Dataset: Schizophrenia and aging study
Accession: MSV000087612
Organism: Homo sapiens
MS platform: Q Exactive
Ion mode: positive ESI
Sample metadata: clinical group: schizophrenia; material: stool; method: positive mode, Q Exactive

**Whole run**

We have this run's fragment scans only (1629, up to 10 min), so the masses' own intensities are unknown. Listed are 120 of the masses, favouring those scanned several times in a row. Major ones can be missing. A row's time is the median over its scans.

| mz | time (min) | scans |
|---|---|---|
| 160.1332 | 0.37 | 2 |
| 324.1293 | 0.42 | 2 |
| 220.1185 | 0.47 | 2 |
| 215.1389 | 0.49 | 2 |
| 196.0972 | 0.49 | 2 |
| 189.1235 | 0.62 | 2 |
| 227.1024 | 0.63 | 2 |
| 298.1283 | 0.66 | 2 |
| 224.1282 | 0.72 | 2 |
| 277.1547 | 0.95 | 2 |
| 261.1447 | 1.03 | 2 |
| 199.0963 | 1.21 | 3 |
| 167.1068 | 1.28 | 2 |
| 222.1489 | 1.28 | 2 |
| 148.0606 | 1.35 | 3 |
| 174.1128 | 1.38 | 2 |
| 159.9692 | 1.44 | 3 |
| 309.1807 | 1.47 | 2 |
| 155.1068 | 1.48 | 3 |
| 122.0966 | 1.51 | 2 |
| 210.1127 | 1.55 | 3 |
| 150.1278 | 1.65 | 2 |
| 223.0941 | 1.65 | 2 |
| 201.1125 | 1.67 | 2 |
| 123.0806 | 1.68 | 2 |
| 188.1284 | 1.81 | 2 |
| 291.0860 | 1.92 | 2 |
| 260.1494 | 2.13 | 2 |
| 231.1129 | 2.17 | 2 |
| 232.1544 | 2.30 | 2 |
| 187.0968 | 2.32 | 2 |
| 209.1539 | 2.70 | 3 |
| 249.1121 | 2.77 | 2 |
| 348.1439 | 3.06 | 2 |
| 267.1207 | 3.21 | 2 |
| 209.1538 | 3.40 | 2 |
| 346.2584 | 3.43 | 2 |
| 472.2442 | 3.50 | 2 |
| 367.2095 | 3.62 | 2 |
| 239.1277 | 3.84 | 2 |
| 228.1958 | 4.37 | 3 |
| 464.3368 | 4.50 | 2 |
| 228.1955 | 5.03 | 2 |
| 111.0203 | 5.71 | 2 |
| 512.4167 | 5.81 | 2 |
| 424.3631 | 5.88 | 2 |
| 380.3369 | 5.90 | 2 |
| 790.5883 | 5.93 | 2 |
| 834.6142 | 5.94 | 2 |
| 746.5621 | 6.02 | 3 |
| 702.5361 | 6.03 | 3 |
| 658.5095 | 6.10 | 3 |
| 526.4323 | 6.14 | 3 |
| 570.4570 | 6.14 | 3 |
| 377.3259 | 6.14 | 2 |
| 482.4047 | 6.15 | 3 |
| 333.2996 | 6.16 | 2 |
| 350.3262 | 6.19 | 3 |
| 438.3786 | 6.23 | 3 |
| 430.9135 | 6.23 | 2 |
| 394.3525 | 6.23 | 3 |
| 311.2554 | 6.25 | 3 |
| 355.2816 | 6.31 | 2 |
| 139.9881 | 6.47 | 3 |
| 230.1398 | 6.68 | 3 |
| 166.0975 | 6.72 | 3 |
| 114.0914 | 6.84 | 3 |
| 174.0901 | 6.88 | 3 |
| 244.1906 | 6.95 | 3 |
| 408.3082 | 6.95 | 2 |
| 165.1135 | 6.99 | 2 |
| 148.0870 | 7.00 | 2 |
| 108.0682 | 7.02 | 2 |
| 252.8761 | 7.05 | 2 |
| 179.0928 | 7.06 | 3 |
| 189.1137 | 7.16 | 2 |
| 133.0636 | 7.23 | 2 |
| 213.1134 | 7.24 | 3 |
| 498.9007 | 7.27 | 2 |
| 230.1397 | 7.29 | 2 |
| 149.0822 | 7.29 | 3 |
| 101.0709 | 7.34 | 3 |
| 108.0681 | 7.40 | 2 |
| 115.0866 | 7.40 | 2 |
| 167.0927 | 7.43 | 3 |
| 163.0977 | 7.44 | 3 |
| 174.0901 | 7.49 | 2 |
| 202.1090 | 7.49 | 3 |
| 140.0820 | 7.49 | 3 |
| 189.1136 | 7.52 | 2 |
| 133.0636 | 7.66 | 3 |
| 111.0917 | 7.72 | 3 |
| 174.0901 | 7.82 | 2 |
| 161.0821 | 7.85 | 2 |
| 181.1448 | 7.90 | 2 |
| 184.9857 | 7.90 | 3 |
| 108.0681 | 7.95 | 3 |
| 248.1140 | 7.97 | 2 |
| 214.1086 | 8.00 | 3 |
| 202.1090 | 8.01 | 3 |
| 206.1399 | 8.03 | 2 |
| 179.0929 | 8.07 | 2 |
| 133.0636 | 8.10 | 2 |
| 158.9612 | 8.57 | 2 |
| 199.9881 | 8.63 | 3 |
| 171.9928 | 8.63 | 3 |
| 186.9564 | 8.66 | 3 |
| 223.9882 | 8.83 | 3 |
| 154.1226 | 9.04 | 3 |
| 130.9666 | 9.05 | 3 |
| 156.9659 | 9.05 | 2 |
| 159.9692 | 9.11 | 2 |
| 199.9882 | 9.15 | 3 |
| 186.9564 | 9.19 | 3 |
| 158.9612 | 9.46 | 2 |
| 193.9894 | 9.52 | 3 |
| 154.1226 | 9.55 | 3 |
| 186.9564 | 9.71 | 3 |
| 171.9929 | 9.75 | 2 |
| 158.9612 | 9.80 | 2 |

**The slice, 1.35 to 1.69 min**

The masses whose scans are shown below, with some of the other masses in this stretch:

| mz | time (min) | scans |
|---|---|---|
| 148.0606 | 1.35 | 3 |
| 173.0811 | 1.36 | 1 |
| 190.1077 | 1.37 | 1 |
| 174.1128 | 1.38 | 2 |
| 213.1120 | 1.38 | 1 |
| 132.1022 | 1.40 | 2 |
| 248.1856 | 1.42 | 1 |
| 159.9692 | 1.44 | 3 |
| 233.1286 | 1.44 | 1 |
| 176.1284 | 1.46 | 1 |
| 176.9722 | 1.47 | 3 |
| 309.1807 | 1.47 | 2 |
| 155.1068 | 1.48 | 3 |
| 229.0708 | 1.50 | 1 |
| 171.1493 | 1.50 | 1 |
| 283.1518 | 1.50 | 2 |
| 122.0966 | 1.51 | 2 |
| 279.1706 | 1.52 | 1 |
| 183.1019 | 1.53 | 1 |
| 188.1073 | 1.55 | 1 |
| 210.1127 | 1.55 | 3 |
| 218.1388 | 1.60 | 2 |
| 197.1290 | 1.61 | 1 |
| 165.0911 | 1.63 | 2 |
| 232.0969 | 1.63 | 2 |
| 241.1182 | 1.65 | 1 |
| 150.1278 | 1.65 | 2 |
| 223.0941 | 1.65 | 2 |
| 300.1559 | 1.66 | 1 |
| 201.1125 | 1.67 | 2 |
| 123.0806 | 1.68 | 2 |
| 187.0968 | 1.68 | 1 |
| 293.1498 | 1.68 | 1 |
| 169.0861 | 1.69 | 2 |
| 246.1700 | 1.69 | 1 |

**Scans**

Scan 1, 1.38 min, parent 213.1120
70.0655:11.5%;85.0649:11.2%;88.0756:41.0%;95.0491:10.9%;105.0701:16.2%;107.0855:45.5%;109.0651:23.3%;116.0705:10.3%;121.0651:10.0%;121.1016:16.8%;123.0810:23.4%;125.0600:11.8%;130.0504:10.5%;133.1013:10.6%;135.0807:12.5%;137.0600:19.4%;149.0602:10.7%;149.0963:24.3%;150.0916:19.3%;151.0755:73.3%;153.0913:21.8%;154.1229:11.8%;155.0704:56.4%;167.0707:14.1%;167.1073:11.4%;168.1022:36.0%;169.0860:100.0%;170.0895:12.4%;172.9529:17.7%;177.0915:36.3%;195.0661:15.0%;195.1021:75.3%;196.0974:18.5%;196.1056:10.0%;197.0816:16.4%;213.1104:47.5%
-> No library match. No confident formula. Precursor loses H2O to 195.1021, 2 H2O to 177.0915, C2H4O2 to 153.0913, CH2O2 + H2O to 149.0963. Small ions: 167.1073 C10H15O2+, 155.0704 C8H11O3+, 150.0916 C9H12NO+, 149.0963 C10H13O+, 135.0807 C9H11O+, 133.1013 C10H13+, 125.0600 C7H9O2+, 123.0810 C8H11O+, 121.1016 C9H13+, 121.0651 C8H9O+, 109.0651 C7H9O+, 107.0855 C8H11+, 105.0701 C8H9+, 95.0491 C6H7O+, 88.0756 C4H10NO+, 85.0649 C5H9O+, 70.0655 C4H8N+.

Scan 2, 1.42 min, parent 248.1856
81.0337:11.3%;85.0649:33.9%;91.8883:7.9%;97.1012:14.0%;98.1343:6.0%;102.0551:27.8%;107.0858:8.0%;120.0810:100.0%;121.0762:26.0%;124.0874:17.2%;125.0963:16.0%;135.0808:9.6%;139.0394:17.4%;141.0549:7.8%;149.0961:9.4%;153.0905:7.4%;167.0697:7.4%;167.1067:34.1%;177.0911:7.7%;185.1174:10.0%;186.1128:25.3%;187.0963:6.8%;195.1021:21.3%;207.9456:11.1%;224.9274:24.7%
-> Ion formula probably C12H26NO4+. (p = 0.81).
Peak assignments: m/z 81.0337 C5H5O+; m/z 85.0649 C5H9O+; m/z 97.1012 C7H13+; m/z 107.0858 C8H11+; m/z 125.0963 C8H13O+; m/z 135.0808 C9H11O+; m/z 149.0961 C10H13O+; m/z 153.0905 C9H13O2+; m/z 167.1067 C10H15O2+; m/z 185.1174 C10H17O3+; m/z 186.1128 C9H16NO3+

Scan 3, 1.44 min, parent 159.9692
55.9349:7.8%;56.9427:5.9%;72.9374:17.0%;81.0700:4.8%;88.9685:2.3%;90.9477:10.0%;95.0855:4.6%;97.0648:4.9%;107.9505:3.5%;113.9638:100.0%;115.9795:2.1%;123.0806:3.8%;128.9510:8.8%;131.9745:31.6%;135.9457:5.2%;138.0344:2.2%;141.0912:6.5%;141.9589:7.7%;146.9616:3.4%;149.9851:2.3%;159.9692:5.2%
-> Likely inorganic or metal-containing ion. (p = 0.80)

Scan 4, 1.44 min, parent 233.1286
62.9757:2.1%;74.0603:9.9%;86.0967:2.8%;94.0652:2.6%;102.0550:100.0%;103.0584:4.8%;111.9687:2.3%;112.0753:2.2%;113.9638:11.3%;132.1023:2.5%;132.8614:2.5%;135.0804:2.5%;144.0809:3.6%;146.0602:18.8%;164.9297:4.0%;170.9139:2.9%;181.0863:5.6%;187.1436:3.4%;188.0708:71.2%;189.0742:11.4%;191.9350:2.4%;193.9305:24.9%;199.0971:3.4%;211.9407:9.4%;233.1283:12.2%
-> Likely 2-(dimethylamino)-3-(1H-indol-3-yl)propanoic acid, CN(C)C(Cc1c[nH]c2ccccc12)C(=O)O (C13H16N2O2, [M+H]+). (p = 0.71). Class: Indoles and derivatives.
Peak assignments: m/z 74.0603 C3H8NO+; m/z 102.0550 C4H8NO2+ from *C(C(=O)O)N(C)C; m/z 146.0602 C9H8NO+ (C4H9NO lost); m/z 188.0708 C11H10NO2+ (C2H7N lost); m/z 233.1283 precursor
Candidates for C13H16N2O2 [M+H]+, with the chance of each: 0.71 2-(dimethylamino)-3-(1H-indol-3-yl)propanoic acid, CN(C)C(Cc1c[nH]c2ccccc12)C(=O)O; 0.29 none of these

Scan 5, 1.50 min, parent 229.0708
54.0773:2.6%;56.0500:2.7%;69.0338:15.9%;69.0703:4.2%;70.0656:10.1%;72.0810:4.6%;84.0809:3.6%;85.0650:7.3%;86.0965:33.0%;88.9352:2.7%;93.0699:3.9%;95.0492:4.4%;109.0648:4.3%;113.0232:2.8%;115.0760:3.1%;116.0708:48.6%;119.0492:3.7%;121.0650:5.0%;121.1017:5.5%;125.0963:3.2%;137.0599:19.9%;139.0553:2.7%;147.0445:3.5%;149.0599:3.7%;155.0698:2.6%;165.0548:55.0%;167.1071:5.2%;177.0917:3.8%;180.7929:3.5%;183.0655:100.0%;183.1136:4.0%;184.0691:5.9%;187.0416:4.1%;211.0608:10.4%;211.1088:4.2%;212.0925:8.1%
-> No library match. No confident formula. Precursor loses H2O to 211.0608, CH2O2 to 183.0655, CH2O2 + H2O to 165.0548. Small ions: 121.0650 C8H9O+, 85.0650 C5H9O+, 70.0656 C4H8N+, 69.0338 C4H5O+.

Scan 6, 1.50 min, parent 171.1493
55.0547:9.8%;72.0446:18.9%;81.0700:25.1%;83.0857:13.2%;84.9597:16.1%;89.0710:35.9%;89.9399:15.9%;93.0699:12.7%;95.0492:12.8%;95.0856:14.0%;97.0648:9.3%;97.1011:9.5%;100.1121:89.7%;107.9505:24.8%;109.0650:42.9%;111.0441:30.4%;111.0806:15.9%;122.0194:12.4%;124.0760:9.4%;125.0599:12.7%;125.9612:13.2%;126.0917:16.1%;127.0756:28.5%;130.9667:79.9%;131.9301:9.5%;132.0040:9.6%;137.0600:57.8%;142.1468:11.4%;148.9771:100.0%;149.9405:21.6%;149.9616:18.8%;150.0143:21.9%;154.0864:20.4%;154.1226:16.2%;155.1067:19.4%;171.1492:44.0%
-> Ion formula probably C9H19N2O+. Some main peaks are unassigned, so the spectrum may be mixed.

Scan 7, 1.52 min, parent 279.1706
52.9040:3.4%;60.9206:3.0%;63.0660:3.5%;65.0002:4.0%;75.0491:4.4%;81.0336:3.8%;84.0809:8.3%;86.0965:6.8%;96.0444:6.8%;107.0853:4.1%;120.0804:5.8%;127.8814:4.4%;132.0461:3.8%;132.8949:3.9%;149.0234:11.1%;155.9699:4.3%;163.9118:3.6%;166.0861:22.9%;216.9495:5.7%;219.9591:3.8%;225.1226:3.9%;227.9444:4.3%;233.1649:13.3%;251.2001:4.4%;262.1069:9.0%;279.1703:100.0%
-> Ion C15H23N2O3+, likely [M+H]+ of C15H22N2O3; structure open. (p = 0.77). Class: Carboxylic acids and derivatives.
Peak assignments: m/z 81.0336 C5H5O+; m/z 84.0809 C5H10N+; m/z 86.0965 C5H12N+; m/z 96.0444 C5H6NO+; m/z 107.0853 C8H11+; m/z 120.0804 C8H10N+; m/z 149.0234 C8H5O3+; m/z 166.0861 C9H12NO2+; m/z 225.1226 C11H17N2O3+ (C4H6 lost); m/z 233.1649 C14H21N2O+ (CH2O2 lost); m/z 279.1703 precursor
Candidates for C15H22N2O3 [M+H]+, with the chance of each: 0.07 H-Ile-Phe, CCC(C)C(N)C(=O)NC(Cc1ccccc1)C(=O)O; 0.06 H-Leu-Phe-OH, CC(C)CC(N)C(=O)NC(Cc1ccccc1)C(=O)O; 0.87 none of these

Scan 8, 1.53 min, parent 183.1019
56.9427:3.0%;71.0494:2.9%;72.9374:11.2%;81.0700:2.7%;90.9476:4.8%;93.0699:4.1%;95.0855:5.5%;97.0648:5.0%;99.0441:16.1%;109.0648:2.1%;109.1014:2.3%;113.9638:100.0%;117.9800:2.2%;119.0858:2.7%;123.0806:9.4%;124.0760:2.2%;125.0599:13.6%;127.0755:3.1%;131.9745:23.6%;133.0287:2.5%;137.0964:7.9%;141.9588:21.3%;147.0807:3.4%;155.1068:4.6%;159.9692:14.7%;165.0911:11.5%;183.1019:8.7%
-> Ion formula C10H15O3+; adduct and structure open. Possibly formed in the source. Some main peaks are unassigned, so the spectrum may be mixed.

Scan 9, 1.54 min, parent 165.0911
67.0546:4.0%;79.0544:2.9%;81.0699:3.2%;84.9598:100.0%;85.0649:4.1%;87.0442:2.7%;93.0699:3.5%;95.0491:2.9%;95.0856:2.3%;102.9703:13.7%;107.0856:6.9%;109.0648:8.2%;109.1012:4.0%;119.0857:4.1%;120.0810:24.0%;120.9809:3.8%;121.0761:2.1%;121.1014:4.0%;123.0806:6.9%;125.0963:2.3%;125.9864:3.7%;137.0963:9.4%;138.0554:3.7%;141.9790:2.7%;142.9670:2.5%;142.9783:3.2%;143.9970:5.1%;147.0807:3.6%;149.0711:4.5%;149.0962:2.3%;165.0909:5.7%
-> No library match. No confident formula. Small ions: 137.0963 C9H13O+, 123.0806 C8H11O+, 120.0810 C8H10N+, 109.0648 C7H9O+, 107.0856 C8H11+. Often a marker: 120.0810 (phenylalanine immonium); isomers are possible.

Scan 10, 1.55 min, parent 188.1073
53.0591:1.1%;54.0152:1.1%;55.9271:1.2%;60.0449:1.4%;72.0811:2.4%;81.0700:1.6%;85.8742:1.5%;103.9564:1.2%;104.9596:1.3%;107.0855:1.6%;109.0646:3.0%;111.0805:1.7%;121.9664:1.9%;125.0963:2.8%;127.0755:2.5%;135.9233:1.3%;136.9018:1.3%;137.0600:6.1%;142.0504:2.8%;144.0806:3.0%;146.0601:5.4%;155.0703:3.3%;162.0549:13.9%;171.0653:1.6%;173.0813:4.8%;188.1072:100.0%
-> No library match. No confident formula. Precursor loses C3H6 to 146.0601. Small ions: 144.0806 C10H10N+, 107.0855 C8H11+, 81.0700 C6H9+.

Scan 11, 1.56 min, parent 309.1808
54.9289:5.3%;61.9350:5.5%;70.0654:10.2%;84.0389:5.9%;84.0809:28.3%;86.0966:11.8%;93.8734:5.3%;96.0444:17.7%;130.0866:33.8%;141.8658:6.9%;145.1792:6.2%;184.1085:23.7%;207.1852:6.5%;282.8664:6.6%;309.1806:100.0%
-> Ion C16H25N2O4+, likely [M+H]+ of C16H24N2O4; structure open. (p = 0.74).
Peak assignments: m/z 70.0654 C4H8N+; m/z 84.0809 C5H10N+; m/z 86.0966 C5H12N+; m/z 96.0444 C5H6NO+; m/z 130.0866 C6H12NO2+; m/z 207.1852 C13H23N2+; m/z 309.1806 precursor

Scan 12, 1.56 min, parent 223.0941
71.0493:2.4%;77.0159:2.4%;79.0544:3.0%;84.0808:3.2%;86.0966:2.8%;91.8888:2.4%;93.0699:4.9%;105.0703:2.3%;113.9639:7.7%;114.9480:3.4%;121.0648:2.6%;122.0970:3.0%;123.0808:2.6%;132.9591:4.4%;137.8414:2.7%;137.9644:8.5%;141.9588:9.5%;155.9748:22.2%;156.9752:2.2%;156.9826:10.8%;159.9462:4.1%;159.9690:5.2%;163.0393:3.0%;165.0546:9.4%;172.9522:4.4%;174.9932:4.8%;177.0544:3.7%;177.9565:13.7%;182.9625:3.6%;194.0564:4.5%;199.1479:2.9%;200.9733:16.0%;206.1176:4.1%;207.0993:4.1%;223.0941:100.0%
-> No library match. No confident formula. Small ions: 123.0808 C8H11O+, 93.0699 C7H9+, 86.0966 C5H12N+, 84.0808 C5H10N+, 79.0544 C6H7+, 71.0493 C4H7O+.

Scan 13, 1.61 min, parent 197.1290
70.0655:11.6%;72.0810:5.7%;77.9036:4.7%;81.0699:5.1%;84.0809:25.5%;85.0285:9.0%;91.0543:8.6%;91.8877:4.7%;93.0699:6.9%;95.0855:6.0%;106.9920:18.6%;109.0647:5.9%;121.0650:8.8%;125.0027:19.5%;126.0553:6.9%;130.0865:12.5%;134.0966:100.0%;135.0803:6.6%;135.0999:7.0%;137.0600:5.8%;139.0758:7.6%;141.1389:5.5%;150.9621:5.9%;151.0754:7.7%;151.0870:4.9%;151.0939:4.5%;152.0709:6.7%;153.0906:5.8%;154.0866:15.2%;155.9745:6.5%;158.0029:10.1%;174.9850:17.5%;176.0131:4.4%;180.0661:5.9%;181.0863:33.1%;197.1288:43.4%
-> Ion formula probably C10H17N2O2+. (p = 0.56).
Peak assignments: m/z 70.0655 C4H8N+; m/z 72.0810 C4H10N+; m/z 81.0699 C6H9+; m/z 84.0809 C5H10N+; m/z 85.0285 C4H5O2+; m/z 91.0543 C7H7+; m/z 93.0699 C7H9+; m/z 95.0855 C7H11+; m/z 109.0647 C7H9O+ (C3H8N2O lost); m/z 121.0650 C8H9O+ (C2H8N2O lost); m/z 126.0553 C6H8NO2+ (C4H9N lost); m/z 130.0865 C6H12NO2+ (C4H5N lost); m/z 134.0966 C9H12N+ (CH5NO2 lost); m/z 135.0803 C9H11O+ (CH6N2O lost); m/z 137.0600 C8H9O2+ (C2H8N2 lost); m/z 139.0758 C8H11O2+ (C2H6N2 lost); m/z 141.1389 C8H17N2+ (C2O2 lost); m/z 151.0754 C9H11O2+ (CH6N2 lost); m/z 151.0870 C8H11N2O+ (C2H6O lost); m/z 152.0709 C8H10NO2+ (C2H7N lost); m/z 153.0906 C9H13O2+ (CH4N2 lost); m/z 154.0866 C8H12NO2+ (C2H5N lost); m/z 197.1288 precursor

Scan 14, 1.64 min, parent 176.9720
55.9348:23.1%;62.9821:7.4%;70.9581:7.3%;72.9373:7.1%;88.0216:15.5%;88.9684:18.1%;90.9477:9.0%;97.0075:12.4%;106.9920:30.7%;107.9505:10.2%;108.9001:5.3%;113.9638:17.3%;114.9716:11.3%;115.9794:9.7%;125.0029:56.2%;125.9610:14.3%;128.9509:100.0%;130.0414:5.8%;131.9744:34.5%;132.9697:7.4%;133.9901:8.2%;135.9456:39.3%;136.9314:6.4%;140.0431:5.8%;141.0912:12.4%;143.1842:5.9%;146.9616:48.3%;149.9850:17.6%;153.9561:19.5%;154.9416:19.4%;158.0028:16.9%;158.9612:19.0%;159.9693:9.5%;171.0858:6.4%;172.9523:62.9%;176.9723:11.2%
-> Likely inorganic or metal-containing ion. (p = 0.80)

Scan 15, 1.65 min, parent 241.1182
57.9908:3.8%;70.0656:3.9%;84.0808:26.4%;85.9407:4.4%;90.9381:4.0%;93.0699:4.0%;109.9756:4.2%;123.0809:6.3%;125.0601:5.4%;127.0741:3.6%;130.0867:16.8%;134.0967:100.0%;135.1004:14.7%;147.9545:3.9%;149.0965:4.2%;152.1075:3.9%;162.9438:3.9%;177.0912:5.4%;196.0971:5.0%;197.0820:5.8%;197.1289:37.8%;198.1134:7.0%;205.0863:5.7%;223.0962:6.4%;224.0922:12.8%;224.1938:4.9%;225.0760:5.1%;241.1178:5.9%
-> Ion C11H17N2O4+, likely [M+H]+ of C11H16N2O4; structure open. (p = 0.88). Class: Carboxylic acids and derivatives.
Peak assignments: m/z 84.0808 C5H10N+; m/z 123.0809 C8H11O+; m/z 125.0601 C7H9O2+; m/z 130.0867 C6H12NO2+; m/z 134.0967 C9H12N+; m/z 149.0965 C10H13O+ (CH4N2O3 lost); m/z 196.0971 C10H14NO3+ (CH3NO lost); m/z 197.1289 C10H17N2O2+ (CO2 lost); m/z 198.1134 C10H16NO3+ (HNCO lost); m/z 224.0922 C11H14NO4+ (NH3 lost); m/z 241.1178 precursor
Candidates for C11H16N2O4 [M+H]+, with the chance of each: 0.12 NC(CCCCn1cccc1C(=O)O)C(=O)O (in silico); 0.88 none of these

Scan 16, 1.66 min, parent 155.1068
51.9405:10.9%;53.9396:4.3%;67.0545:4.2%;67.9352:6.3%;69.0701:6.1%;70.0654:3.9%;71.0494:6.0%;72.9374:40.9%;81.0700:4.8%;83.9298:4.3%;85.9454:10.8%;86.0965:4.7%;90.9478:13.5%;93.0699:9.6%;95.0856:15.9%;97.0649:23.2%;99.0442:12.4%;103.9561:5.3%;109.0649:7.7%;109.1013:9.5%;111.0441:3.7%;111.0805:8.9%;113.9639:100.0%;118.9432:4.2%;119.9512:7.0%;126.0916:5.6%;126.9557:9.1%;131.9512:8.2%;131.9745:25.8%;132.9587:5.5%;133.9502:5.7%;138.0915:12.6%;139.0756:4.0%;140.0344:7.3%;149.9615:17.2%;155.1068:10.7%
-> Ion C9H15O2+, likely [M+H]+ of C9H14O2; structure open. Some main peaks are unassigned, so the spectrum may be mixed.

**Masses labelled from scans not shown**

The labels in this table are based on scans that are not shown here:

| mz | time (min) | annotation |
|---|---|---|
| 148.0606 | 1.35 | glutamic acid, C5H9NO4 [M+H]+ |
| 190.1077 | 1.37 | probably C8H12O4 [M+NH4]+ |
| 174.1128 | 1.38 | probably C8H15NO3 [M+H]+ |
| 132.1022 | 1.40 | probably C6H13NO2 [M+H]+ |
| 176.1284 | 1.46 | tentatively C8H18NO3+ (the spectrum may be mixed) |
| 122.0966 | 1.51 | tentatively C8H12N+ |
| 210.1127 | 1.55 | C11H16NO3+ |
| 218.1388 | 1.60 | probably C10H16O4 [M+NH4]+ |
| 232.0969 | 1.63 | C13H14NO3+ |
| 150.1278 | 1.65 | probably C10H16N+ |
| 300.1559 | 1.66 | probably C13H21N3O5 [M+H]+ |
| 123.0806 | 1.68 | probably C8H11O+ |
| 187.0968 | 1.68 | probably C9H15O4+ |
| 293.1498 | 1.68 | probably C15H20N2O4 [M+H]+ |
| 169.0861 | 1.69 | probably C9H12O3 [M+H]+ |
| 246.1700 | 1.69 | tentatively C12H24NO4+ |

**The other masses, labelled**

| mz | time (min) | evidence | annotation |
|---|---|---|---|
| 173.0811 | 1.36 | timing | probably [M+H]+ of the molecule that gives 190.1077 (C8H12O4) |
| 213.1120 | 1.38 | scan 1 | unlabelled |
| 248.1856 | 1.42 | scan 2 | tentatively C12H26NO4+ |
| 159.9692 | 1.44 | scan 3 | probably an inorganic or metal-containing ion |
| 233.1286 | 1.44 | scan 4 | likely 2-(dimethylamino)-3-(1H-indol-3-yl)propanoic acid, C13H16N2O2 [M+H]+ |
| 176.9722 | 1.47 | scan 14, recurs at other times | probably an inorganic or metal-containing ion (perhaps background, or a peak's tail) |
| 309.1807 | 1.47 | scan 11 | probably C16H24N2O4 [M+H]+ |
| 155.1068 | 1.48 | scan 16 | probably C9H14O2 [M+H]+ (the spectrum may be mixed) |
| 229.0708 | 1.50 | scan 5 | unlabelled |
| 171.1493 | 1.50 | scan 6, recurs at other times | tentatively C9H19N2O+ (the spectrum may be mixed) (perhaps background, or a peak's tail) |
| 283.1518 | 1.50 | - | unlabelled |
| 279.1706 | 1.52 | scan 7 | probably C15H22N2O3 [M+H]+ |
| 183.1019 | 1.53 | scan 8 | probably C10H15O3+ (the spectrum may be mixed) |
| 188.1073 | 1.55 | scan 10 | unlabelled |
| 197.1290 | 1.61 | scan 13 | tentatively C10H17N2O2+ |
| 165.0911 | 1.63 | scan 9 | unlabelled |
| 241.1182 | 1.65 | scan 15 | probably C11H16N2O4 [M+H]+ |
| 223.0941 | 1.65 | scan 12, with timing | probably [M+Na]+ of the molecule that gives 218.1388 (C10H16O4) |
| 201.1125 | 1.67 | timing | probably [M+H]+ of the molecule that gives 218.1388 (C10H16O4) |

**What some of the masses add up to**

- At 1.37 min, 2 masses probably come from one molecule, C8H12O4: 190.1077 [M+NH4]+ and 173.0811 [M+H]+.
- At 1.60 min, 3 masses probably come from one molecule, C10H16O4: 218.1388 [M+NH4]+, 201.1125 [M+H]+ and 223.0941 [M+Na]+.